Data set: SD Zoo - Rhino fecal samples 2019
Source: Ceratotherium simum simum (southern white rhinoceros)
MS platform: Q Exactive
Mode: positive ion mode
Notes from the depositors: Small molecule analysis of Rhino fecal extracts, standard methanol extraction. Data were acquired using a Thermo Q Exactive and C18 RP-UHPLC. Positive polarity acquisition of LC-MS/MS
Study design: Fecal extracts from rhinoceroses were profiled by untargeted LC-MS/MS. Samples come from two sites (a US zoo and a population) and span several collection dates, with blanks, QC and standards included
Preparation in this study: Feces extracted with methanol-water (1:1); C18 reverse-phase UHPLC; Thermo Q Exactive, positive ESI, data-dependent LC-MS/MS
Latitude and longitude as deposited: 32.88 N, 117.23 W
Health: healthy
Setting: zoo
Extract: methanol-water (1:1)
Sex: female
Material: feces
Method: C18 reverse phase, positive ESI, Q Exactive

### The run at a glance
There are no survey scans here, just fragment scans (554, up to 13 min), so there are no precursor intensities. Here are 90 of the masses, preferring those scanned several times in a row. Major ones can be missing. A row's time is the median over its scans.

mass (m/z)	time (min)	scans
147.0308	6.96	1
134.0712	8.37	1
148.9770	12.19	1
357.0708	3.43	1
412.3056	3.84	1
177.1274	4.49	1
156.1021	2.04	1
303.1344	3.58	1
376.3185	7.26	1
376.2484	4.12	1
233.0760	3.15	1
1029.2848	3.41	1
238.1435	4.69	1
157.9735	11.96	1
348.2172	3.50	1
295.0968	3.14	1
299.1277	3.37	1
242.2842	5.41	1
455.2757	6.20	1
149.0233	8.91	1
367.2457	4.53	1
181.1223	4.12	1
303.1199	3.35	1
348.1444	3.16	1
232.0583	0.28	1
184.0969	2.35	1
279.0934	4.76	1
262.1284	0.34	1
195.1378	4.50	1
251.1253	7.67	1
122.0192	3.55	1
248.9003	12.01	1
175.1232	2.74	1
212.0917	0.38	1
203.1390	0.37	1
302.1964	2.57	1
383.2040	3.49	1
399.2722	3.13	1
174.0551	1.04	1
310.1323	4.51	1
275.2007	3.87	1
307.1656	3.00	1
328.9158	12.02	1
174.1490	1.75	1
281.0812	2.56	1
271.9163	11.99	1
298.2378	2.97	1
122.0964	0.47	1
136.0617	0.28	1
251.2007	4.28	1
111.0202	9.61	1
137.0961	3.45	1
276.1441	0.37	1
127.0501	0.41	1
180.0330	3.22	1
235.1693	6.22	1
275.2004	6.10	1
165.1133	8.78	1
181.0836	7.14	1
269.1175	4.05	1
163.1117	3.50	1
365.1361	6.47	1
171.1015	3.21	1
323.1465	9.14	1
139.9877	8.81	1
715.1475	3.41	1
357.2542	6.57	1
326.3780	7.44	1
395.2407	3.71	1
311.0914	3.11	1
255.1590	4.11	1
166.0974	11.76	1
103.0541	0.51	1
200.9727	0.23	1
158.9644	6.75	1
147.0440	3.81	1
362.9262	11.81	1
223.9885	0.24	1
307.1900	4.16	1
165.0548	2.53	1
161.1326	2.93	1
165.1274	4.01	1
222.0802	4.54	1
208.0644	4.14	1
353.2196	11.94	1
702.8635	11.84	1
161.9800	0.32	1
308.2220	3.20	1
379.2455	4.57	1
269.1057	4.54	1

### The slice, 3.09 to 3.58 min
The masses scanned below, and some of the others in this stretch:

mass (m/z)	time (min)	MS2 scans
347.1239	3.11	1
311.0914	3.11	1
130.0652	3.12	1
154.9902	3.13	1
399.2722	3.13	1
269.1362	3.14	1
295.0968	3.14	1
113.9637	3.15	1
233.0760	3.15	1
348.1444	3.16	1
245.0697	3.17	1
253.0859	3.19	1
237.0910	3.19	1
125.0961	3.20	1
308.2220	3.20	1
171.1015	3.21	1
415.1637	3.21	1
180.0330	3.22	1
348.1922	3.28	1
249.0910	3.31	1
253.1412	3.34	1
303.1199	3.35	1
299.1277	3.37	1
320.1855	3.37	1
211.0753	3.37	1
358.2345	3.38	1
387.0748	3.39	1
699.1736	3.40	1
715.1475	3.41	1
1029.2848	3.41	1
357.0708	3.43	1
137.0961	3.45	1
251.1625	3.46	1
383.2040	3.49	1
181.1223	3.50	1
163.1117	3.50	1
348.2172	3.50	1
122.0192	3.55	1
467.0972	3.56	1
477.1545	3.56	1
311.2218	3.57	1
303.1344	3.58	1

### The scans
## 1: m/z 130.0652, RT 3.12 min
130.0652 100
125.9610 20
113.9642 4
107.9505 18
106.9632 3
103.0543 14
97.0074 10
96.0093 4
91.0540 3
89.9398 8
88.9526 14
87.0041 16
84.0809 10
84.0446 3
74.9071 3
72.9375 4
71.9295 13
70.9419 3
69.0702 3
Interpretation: Tentative composition C9H8N+.

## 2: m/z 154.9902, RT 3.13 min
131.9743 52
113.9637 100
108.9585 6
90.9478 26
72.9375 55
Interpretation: Likely inorganic or metal-containing ion.

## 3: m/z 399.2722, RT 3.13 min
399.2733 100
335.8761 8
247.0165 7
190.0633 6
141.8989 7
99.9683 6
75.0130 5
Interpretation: Tentative composition C20H40NaO6+. A better scan would help confirm this.

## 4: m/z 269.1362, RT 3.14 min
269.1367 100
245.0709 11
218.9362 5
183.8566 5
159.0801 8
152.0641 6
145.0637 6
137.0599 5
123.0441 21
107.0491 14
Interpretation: Tentative composition C12H22NaO5+. Another ion of the same compound would help confirm this.
Peak formulas, by exact mass:
  107.0491: C7H7O+
  123.0441: C7H7O2+
  137.0599: C8H9O2+
  159.0801: C11H11O+
  269.1367: precursor

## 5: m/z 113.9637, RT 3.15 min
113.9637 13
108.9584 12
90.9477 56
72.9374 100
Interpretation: Probably not a sample metabolite as such: iron adduct ion, FeC2H4NO+.

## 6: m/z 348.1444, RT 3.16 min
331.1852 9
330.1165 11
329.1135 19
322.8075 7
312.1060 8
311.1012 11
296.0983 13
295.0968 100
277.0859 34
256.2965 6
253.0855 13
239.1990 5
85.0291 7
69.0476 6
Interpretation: C18H22NO6+; most likely C18H18O6 as [M+NH4]+. No structure assigned.
Peak formulas, by exact mass:
  85.0291: C4H5O2+
  253.0855: C16H13O3+
  277.0859: C18H13O3+
  295.0968: C18H15O4+ (2 H2O + NH3 lost)
Structure candidates for C18H18O6 [M+NH4]+, most likely first:
  O=C(O)CCc1ccc(O)c(-c2cc(CCC(=O)O)ccc2O)c1 0.11
  other 0.89

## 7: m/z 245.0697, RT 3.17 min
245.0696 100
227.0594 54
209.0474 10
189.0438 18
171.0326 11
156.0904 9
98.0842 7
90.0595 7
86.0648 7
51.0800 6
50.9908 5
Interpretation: Likely metal adduct ion.

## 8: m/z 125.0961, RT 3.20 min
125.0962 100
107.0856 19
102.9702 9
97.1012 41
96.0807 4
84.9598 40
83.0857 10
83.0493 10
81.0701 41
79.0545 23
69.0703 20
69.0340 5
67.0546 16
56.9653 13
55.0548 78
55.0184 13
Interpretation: C8H13O+; most likely C8H12O as [M+H]+. No structure assigned.
Peak formulas, by exact mass:
  55.0184: C3H3O+ (C5H10 lost)
  55.0548: C4H7+ (C4H6O lost)
  67.0546: C5H7+ (C3H6O lost)
  69.0340: C4H5O+ (C4H8 lost)
  69.0703: C5H9+ (C3H4O lost)
  79.0545: C6H7+ (C2H6O lost)
  81.0701: C6H9+ (C2H4O lost)
  83.0493: C5H7O+ (C3H6 lost)
  83.0857: C6H11+ (C2H2O lost)
  97.1012: C7H13+ (CO lost)
  107.0856: C8H11+ (H2O lost)
  125.0962: precursor

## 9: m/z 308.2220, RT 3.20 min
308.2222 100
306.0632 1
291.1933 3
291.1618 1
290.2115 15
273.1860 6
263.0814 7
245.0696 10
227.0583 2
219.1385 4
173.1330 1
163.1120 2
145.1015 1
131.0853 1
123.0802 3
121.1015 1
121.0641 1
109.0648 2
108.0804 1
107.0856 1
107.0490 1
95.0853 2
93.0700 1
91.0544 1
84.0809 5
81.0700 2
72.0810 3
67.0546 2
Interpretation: Tentative composition C18H30NO3+.
Peak formulas, by exact mass:
  67.0546: C5H7+
  72.0810: C4H10N+
  81.0700: C6H9+
  84.0809: C5H10N+
  91.0544: C7H7+
  93.0700: C7H9+
  95.0853: C7H11+
  107.0490: C7H7O+
  107.0856: C8H11+
  108.0804: C7H10N+
  109.0648: C7H9O+
  121.0641: C8H9O+
  121.1015: C9H13+
  123.0802: C8H11O+
  131.0853: C10H11+
  145.1015: C11H13+
  163.1120: C11H15O+
  173.1330: C13H17+
  219.1385: C14H19O2+ (C4H11NO lost)
  273.1860: C18H25O2+ (H2O + NH3 lost)
  290.2115: C18H28NO2+ (H2O lost)
  308.2222: precursor

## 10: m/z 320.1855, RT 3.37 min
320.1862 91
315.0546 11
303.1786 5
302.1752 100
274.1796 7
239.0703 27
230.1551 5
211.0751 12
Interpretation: C18H26NO4+; most likely C18H25NO4 as [M+H]+. No structure assigned.
Peak formulas, by exact mass:
  230.1551: C15H20NO+ (C3H6O3 lost)
  274.1796: C17H24NO2+ (CH2O2 lost)
  302.1752: C18H24NO3+ (H2O lost)
  320.1862: precursor

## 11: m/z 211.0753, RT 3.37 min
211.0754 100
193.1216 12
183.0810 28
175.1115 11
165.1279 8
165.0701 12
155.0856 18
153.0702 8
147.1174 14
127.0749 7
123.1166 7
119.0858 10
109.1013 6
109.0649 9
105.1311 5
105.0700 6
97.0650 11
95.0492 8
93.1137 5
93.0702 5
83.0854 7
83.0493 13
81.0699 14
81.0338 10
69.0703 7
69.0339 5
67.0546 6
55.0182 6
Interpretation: Tentative composition C14H11O2+.

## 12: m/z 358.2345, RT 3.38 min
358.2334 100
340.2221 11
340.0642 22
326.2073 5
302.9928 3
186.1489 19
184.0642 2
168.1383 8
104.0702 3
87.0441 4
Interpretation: Tentative composition C17H32N3O5+. A better scan would help confirm this.
Peak formulas, by exact mass:
  87.0441: C4H7O2+
  104.0702: C4H10NO2+
  168.1383: C10H18NO+
  184.0642: C11H8N2O+•
  186.1489: C10H20NO2+
  326.2073: C16H28N3O4+ (CH4O lost)
  358.2334: precursor

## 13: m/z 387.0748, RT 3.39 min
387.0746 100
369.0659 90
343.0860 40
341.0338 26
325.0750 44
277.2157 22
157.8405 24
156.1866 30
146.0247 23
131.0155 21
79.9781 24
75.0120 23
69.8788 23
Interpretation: Mass differences fit CO2 to 343.0860, C2H6O to 341.0338.

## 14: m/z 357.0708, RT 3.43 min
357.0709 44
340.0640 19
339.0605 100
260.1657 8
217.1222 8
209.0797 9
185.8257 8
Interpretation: Mass differences fit H2O to 339.0605. Formula candidates: C20H18ClO2S+ 0.20; C18H14FN2O3S+ 0.08.

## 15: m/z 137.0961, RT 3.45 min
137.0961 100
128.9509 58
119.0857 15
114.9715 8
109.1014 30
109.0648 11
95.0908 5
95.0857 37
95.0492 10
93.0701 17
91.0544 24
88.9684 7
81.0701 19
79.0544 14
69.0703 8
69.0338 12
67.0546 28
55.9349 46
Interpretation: Ion formula C9H13O+; adduct and structure open.
Peak formulas, by exact mass:
  67.0546: C5H7+ (C4H6O lost)
  69.0338: C4H5O+ (C5H8 lost)
  69.0703: C5H9+ (C4H4O lost)
  79.0544: C6H7+ (C3H6O lost)
  81.0701: C6H9+ (C3H4O lost)
  91.0544: C7H7+ (C2H6O lost)
  93.0701: C7H9+ (C2H4O lost)
  95.0492: C6H7O+ (C3H6 lost)
  95.0857: C7H11+ (C2H2O lost)
  109.0648: C7H9O+ (C2H4 lost)
  109.1014: C8H13+ (CO lost)
  119.0857: C9H11+ (H2O lost)
  137.0961: precursor

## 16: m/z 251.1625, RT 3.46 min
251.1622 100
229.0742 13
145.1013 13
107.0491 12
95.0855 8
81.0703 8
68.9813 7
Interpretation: Tentative composition C13H24NaO3+. A better scan would help confirm this.
Peak formulas, by exact mass:
  81.0703: C6H9+
  95.0855: C7H11+
  107.0491: C7H7O+
  145.1013: C11H13+
  251.1622: precursor
Structure candidates for C13H24O3 [M+Na]+, most likely first:
  CC1CCC(C(C)C)C2(C1)OCC(CO)O2 0.28
  other 0.72

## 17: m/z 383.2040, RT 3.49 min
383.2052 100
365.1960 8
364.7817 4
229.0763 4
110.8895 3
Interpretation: Tentative composition C18H32NaO7+. A better scan would help confirm this.

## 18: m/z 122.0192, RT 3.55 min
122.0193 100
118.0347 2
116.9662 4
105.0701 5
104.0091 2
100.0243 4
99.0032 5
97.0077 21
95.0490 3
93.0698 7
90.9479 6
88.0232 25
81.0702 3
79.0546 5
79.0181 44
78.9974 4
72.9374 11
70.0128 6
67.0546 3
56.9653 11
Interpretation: Unknown.

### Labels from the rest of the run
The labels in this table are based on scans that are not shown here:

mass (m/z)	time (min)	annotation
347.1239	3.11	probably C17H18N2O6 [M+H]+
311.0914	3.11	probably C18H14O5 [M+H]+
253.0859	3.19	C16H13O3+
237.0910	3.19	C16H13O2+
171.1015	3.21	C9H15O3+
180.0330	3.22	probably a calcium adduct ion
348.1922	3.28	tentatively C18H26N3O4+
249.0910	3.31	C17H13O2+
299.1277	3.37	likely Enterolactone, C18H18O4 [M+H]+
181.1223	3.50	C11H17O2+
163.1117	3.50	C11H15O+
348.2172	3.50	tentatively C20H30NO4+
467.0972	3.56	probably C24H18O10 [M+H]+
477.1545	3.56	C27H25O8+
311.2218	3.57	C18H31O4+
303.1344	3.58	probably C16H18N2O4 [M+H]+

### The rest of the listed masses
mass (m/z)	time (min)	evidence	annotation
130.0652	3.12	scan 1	tentatively C9H8N+
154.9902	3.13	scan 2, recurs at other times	probably an inorganic or metal-containing ion (perhaps background, or a peak's tail)
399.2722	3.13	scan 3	tentatively C20H40NaO6+
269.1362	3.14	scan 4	tentatively C12H22NaO5+
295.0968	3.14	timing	probably [M+H-2H2O]+ of the molecule that gives 348.1444 (C18H18O6)
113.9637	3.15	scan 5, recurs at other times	probably an iron adduct ion (perhaps background, or a peak's tail)
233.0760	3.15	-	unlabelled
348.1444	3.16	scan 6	probably C18H18O6 [M+NH4]+
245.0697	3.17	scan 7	probably a metal adduct ion
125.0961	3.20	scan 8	probably C8H12O [M+H]+
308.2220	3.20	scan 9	tentatively C18H30NO3+
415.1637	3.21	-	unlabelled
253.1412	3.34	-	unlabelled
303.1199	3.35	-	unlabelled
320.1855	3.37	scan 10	probably C18H25NO4 [M+H]+
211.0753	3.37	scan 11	tentatively C14H11O2+
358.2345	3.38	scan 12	tentatively C17H32N3O5+
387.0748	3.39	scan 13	unlabelled
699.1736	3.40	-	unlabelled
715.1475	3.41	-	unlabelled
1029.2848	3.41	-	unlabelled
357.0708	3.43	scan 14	unlabelled
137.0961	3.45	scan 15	C9H13O+
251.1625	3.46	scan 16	tentatively C13H24NaO3+
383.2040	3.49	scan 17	tentatively C18H32NaO7+
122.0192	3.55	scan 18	unlabelled

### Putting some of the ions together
- At 3.16 min, 2 masses probably come from one molecule, C18H18O6: 348.1444 [M+NH4]+ and 295.0968 [M+H-2H2O]+.